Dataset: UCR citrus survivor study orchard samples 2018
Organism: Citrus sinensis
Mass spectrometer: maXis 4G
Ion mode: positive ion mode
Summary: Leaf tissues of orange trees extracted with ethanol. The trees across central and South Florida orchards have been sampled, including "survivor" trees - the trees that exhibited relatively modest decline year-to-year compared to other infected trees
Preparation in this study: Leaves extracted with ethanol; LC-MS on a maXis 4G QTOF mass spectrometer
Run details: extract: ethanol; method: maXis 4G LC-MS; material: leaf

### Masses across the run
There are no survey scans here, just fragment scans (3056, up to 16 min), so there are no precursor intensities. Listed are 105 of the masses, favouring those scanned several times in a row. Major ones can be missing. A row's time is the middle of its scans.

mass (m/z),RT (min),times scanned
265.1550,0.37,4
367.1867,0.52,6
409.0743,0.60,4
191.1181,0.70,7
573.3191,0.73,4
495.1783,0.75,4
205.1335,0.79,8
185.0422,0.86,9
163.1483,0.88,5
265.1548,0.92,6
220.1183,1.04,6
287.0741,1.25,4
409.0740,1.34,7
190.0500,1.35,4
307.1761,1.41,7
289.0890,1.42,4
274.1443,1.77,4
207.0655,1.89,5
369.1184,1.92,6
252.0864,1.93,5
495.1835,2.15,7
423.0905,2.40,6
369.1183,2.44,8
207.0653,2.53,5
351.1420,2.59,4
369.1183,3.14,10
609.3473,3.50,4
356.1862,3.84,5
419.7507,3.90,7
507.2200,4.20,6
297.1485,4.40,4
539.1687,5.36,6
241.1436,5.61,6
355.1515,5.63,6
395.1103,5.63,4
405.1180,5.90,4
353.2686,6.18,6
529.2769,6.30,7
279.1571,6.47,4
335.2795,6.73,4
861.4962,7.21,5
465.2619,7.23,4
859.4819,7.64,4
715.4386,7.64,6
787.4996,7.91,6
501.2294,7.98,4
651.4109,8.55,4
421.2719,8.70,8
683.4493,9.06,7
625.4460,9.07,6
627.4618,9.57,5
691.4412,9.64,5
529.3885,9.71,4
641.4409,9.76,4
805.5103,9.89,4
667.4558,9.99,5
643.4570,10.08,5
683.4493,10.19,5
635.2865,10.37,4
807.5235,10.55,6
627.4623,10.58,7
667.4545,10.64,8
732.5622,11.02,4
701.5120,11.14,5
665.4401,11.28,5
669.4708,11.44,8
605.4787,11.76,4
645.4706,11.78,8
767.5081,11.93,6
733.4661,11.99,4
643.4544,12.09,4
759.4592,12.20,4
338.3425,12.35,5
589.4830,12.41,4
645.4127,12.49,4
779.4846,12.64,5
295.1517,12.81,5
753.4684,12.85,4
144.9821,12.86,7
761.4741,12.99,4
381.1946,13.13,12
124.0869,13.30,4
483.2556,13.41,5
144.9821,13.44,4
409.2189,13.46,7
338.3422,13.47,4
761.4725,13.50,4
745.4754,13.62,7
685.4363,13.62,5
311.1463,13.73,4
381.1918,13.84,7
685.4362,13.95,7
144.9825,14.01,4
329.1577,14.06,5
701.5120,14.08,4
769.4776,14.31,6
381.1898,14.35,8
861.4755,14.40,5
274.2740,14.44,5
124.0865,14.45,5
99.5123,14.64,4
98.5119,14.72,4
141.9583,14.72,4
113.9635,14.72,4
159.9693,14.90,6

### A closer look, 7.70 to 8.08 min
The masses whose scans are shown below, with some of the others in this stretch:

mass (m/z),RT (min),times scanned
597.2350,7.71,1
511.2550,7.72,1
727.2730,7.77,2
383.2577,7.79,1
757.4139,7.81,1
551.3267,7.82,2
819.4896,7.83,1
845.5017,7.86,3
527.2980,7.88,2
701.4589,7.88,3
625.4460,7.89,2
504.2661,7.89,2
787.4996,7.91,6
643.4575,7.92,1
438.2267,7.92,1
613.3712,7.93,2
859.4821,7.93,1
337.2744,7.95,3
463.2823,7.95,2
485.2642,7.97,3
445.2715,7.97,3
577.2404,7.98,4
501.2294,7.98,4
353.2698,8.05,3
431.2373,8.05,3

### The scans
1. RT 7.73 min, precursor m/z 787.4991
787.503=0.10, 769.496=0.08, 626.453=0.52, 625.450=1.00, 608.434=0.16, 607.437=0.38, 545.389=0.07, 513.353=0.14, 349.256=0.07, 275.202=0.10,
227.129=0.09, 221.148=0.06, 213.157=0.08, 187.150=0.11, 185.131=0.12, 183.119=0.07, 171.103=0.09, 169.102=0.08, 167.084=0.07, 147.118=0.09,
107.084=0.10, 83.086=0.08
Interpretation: Precursor loses C6H12O6 to 607.437. Small ions: 169.102 C13H13+, 147.118 C11H15+, 83.086 C6H11+. No confident formula. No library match.

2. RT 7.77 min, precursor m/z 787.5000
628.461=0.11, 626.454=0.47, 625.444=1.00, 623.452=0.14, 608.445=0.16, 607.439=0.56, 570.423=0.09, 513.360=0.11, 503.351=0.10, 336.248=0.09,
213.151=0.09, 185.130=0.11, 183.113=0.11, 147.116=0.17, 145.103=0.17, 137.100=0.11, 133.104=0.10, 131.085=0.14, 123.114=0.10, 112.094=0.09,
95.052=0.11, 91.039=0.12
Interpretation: Precursor loses C6H10O5 to 625.444, C6H12O6 to 607.439. Small ions: 131.085 C10H11+, 91.039 C3H7O3+. No confident formula. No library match.

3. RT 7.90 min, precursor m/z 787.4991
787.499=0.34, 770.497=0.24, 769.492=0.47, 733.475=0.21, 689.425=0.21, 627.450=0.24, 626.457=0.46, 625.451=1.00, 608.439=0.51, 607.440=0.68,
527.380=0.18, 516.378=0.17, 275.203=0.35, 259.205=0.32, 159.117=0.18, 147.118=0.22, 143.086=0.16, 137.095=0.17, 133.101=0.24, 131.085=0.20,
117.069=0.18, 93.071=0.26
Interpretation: Small ions: 159.117 C12H15+, 147.118 C11H15+, 143.086 C11H11+, 133.101 C10H13+, 131.085 C10H11+, 117.069 C9H9+. No confident formula. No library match.

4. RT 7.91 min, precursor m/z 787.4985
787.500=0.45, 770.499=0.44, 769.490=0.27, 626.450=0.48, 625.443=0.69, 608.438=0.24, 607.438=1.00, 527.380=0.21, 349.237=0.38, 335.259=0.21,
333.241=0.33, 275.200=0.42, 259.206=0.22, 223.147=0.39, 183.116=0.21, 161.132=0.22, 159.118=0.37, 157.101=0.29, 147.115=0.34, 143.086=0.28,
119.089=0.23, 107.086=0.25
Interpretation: Precursor loses H2O to 769.490, C6H10O5 to 625.443, C6H12O6 to 607.438. Small ions: 161.132 C12H17+, 157.101 C12H13+, 143.086 C11H11+, 107.086 C8H11+. No confident formula. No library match.

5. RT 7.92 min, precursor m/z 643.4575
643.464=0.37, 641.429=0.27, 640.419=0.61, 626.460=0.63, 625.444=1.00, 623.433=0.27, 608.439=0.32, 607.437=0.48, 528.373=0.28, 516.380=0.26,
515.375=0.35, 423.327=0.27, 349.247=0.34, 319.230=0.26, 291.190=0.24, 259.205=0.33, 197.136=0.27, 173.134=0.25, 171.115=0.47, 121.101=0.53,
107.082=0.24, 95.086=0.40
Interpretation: Ion formula probably C39H63O7+.

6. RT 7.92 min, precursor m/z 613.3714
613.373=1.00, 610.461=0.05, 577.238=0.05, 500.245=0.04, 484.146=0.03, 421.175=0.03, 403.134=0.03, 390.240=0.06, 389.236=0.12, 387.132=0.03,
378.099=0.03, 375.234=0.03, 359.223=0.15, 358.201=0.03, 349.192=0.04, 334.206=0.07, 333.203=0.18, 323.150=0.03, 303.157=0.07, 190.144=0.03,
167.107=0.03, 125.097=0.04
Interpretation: Ion formula probably C34H54NaO8+.

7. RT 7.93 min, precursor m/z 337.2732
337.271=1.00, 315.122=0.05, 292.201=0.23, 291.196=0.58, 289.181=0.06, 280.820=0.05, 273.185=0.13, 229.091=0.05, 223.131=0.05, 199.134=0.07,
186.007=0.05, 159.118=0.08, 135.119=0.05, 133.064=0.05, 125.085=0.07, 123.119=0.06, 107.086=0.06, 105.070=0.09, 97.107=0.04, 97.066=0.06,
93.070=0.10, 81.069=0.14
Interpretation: Small ions: 107.086 C8H11+, 105.070 C8H9+, 93.070 C7H9+, 81.069 C6H9+. No confident formula. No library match.

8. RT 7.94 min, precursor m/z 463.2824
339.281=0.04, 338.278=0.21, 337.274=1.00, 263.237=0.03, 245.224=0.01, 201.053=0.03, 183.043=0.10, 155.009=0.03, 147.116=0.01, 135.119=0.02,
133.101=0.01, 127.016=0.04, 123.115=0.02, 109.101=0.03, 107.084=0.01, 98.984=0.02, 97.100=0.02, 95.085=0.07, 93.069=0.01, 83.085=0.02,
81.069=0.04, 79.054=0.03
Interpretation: [M+H]+ of C23H43O7P; a weak lead is CCCCCC=CCC=CCCCCCCCC(=O)OCC(O)COP(=O)(O)OCC or something close to it. Estimated probability 0.52. Class: Glycerophospholipids.
Candidates for C23H43O7P [M+H]+, with the chance of each: CCCCCC=CCC=CCCCCCCCC(=O)OCC(O)COP(=O)(O)OCC: 0.41; CCCCCC=CCC=CCCCCCCCC(=O)OC(CO)COP(=O)(O)OCC (in silico): 0.05; other: 0.54
Annotated peaks: m/z 337.274 C21H37O3+; m/z 183.043 C12H7O2+; m/z 127.016 C2H8O4P+; m/z 95.085 C7H11+; m/z 81.069 C6H9+

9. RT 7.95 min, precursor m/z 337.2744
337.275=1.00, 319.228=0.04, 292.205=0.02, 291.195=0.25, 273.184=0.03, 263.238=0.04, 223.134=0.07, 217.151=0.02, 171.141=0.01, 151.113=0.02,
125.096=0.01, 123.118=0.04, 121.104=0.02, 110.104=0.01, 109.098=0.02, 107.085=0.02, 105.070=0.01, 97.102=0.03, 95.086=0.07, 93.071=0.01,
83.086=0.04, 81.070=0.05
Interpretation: Ion formula probably C21H37O3+. This scan alone may not settle the call. Estimated probability 0.74.
Annotated peaks: m/z 337.275 C21H37O3+ precursor; m/z 263.238 C18H31O+ loss of C3H6O2; m/z 223.134 C13H19O3+; m/z 125.096 C8H13O+; m/z 123.118 C9H15+; m/z 107.085 C8H11+; m/z 105.070 C8H9+; m/z 97.102 C7H13+; m/z 95.086 C7H11+; m/z 93.071 C7H9+; m/z 83.086 C6H11+; m/z 81.070 C6H9+

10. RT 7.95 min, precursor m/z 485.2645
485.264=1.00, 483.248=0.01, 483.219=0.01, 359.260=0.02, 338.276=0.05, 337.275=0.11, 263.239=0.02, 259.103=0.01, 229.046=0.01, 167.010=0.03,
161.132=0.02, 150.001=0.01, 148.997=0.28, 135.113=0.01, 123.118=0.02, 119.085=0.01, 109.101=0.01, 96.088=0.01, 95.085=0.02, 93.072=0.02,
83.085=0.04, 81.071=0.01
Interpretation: Comes out with scan 8, and the two masses fit one molecule, C23H43O7P, as [M+H]+ there and [M+Na]+ here. [M+Na]+ of C23H43O7P; a weak lead is CCCCCC=CCC=CCCCCCCCC(=O)OCC(O)COP(=O)(O)OCC or something close to it. Estimated probability 0.52. Class: Glycerophospholipids.
Candidates for C23H43O7P [M+Na]+, with the chance of each: CCCCCC=CCC=CCCCCCCCC(=O)OCC(O)COP(=O)(O)OCC: 0.35; CCCCCC=CCC=CCCCCCCCC(=O)OCC(O)COP(=O)(OC)OC (in silico): 0.07; other: 0.58
Annotated peaks: m/z 485.264 C23H43NaO7P+ precursor; m/z 337.275 C21H37O3+; m/z 161.132 C12H17+; m/z 148.997 C2H7NaO4P+; m/z 119.085 C9H11+; m/z 109.101 C8H13+; m/z 95.085 C7H11+; m/z 83.085 C6H11+

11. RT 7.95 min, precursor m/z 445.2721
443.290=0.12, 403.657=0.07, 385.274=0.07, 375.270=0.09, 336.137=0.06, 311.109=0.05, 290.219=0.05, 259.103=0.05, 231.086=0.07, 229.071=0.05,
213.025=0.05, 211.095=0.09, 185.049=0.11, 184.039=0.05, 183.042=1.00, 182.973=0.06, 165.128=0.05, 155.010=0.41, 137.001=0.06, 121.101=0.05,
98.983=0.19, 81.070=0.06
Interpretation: Ion formula probably C22H41N2O5S+. This scan alone may not settle the call.

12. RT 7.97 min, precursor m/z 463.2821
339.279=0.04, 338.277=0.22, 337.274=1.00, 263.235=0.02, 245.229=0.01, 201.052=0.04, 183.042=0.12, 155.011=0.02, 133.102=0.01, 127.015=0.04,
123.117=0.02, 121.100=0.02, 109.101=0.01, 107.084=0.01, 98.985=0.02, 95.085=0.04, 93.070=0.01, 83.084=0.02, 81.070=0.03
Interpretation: [M+H]+ of C23H43O7P; a weak lead is CCCCCC=CCC=CCCCCCCCC(=O)OCC(O)COP(=O)(O)OCC or something close to it. Estimated probability 0.52. Class: Glycerophospholipids.
Candidates for C23H43O7P [M+H]+, with the chance of each: CCCCCC=CCC=CCCCCCCCC(=O)OCC(O)COP(=O)(O)OCC: 0.41; CCCCCC=CCC=CCCCCCCCC(=O)OC(CO)COP(=O)(O)OCC (in silico): 0.05; other: 0.54
Annotated peaks: m/z 337.274 C21H37O3+; m/z 183.042 C5H12O5P+; m/z 127.015 C2H8O4P+; m/z 95.085 C7H11+

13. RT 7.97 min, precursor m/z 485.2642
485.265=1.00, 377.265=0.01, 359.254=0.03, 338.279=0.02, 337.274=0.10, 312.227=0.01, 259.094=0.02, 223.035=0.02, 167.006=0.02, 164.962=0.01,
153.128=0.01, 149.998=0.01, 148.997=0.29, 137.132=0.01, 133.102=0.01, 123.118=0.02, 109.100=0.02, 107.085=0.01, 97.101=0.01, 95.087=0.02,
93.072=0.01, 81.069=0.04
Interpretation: Appears at about the same time as scan 8, and together they fit one molecule, C23H43O7P, as [M+H]+ there and [M+Na]+ here. [M+Na]+ of C23H43O7P; a weak lead is CCCCCC=CCC=CCCCCCCCC(=O)OCC(O)COP(=O)(O)OCC or something close to it. Estimated probability 0.52. Class: Glycerophospholipids.
Candidates for C23H43O7P [M+Na]+, with the chance of each: CCCCCC=CCC=CCCCCCCCC(=O)OCC(O)COP(=O)(O)OCC: 0.35; CCCCCC=CCC=CCCCCCCCC(=O)OCC(O)COP(=O)(OC)OC (in silico): 0.07; other: 0.58
Annotated peaks: m/z 485.265 C23H43NaO7P+ precursor; m/z 377.265 C21H38NaO4+; m/z 359.254 C21H36NaO3+; m/z 337.274 C21H37O3+; m/z 223.035 C5H13NaO6P+; m/z 148.997 C2H7NaO4P+; m/z 81.069 C6H9+

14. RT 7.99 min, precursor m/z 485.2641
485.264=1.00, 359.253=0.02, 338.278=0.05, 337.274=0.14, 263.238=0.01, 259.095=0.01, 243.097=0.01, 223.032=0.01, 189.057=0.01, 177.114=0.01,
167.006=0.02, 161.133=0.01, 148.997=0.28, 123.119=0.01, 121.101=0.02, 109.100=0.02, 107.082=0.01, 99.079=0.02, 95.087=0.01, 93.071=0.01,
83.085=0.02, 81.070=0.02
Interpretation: Appears at about the same time as scan 8, and together they fit one molecule, C23H43O7P, as [M+H]+ there and [M+Na]+ here. [M+Na]+ of C23H43O7P; a weak lead is CCCCCC=CCC=CCCCCCCCC(=O)OCC(O)COP(=O)(O)OCC or something close to it. Estimated probability 0.52. Class: Glycerophospholipids.
Candidates for C23H43O7P [M+Na]+, with the chance of each: CCCCCC=CCC=CCCCCCCCC(=O)OCC(O)COP(=O)(O)OCC: 0.35; CCCCCC=CCC=CCCCCCCCC(=O)OCC(O)COP(=O)(OC)OC (in silico): 0.07; other: 0.58
Annotated peaks: m/z 485.264 C23H43NaO7P+ precursor; m/z 337.274 C21H37O3+; m/z 148.997 C2H7NaO4P+; m/z 121.101 C9H13+; m/z 99.079 C6H11O+; m/z 83.085 C6H11+; m/z 81.070 C6H9+

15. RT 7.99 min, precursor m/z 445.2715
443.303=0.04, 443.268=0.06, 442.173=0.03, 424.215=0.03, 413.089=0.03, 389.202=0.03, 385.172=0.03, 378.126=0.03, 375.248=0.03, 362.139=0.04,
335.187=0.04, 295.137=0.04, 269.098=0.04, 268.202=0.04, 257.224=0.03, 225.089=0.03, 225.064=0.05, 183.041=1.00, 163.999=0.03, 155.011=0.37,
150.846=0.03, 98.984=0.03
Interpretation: Ion formula probably C22H41N2O5S+. This scan alone may not settle the call. Estimated probability 0.75.
Annotated peaks: m/z 183.041 C7H7N2O4+

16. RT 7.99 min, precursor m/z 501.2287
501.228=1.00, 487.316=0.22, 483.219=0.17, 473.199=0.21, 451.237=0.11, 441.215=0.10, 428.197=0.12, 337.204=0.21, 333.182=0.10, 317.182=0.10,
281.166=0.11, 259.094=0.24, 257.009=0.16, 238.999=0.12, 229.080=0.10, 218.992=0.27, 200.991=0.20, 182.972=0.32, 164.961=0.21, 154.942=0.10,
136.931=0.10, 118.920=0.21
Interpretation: Precursor loses H2O to 483.219, C2H4 to 473.199. No confident formula. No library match.

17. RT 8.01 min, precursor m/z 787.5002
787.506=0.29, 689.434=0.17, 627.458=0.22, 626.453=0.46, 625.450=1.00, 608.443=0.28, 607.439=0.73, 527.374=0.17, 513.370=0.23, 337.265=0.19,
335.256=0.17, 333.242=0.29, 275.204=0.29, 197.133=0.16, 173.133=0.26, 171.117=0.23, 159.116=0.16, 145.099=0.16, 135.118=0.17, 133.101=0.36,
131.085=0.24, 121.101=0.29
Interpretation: Precursor loses C6H10O5 to 625.450, C6H12O6 to 607.439. Small ions: 173.133 C13H17+, 171.117 C13H15+, 159.116 C12H15+, 133.101 C10H13+, 131.085 C10H11+, 121.101 C9H13+. No confident formula. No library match.

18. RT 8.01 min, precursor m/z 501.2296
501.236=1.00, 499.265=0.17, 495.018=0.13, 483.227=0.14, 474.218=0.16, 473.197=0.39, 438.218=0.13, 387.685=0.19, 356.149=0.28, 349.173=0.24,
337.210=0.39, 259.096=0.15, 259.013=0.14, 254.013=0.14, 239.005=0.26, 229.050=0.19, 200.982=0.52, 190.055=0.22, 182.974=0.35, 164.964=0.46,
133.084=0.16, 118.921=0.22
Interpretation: Precursor loses HCN to 474.218, C2H4 to 473.197. No confident formula. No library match.

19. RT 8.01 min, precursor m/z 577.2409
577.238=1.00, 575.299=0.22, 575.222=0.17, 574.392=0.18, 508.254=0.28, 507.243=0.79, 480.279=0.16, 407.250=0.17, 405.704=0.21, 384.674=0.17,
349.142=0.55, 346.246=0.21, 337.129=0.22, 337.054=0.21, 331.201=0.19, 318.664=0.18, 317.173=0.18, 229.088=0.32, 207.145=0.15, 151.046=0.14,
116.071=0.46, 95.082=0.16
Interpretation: Small ions: 116.071 C5H10NO2+. No confident formula. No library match.

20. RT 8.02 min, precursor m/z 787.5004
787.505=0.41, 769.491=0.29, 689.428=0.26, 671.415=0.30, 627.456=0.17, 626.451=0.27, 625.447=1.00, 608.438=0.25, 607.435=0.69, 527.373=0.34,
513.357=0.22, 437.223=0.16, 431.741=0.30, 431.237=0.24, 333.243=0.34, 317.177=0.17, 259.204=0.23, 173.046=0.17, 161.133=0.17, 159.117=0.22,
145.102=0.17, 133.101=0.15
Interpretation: Precursor loses H2O to 769.491, C6H10O5 to 625.447, C6H12O6 to 607.435. Small ions: 161.133 C12H17+, 159.117 C12H15+, 145.102 C11H13+, 133.101 C10H13+. No confident formula. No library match.

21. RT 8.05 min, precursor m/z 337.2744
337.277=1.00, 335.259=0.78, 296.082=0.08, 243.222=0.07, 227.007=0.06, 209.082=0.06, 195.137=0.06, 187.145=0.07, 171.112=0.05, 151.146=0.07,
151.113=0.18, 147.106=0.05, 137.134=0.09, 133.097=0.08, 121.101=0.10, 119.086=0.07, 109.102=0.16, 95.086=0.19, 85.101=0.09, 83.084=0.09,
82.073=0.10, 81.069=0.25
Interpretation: Formula candidates: C21H37O3+, score 0.71. If C21H37O3+: fragment formulas: 195.137 C12H19O2+, 151.113 C10H15O+, 121.101 C9H13+, 119.086 C9H11+, 95.086 C7H11+, 85.101 C6H13+, 81.069 C6H9+. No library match.

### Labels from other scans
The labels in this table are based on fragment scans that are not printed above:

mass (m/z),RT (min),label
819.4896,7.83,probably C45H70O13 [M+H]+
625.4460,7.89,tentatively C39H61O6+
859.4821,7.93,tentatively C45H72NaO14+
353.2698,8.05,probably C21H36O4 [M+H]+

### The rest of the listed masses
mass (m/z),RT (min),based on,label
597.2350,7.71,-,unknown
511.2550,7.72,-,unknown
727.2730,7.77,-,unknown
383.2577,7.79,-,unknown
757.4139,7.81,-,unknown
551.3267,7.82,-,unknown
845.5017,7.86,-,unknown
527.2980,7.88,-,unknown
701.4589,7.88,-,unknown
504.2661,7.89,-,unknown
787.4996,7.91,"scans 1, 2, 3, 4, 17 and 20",unknown
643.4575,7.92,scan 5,tentatively C39H63O7+
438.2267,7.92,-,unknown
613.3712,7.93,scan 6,tentatively C34H54NaO8+
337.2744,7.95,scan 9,tentatively C21H37O3+
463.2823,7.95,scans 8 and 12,"tentatively CCCCCC=CCC=CCCCCCCCC(=O)OCC(O)COP(=O)(O)OCC or an isomer, C23H43O7P [M+H]+"
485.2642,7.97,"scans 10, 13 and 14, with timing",probably [M+Na]+ of the molecule that gives 463.2823 (tentatively CCCCCC=CCC=CCCCCCCCC(=O)OCC(O)COP(=O)(O)OCC or an isomer)
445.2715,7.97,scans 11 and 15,tentatively C22H41N2O5S+
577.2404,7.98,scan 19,unknown
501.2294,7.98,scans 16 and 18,unknown
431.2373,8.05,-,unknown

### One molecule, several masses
- At 7.95 min, 2 masses probably come from one molecule, tentatively CCCCCC=CCC=CCCCCCCCC(=O)OCC(O)COP(=O)(O)OCC or an isomer (C23H43O7P): 463.2823 [M+H]+ and 485.2642 [M+Na]+.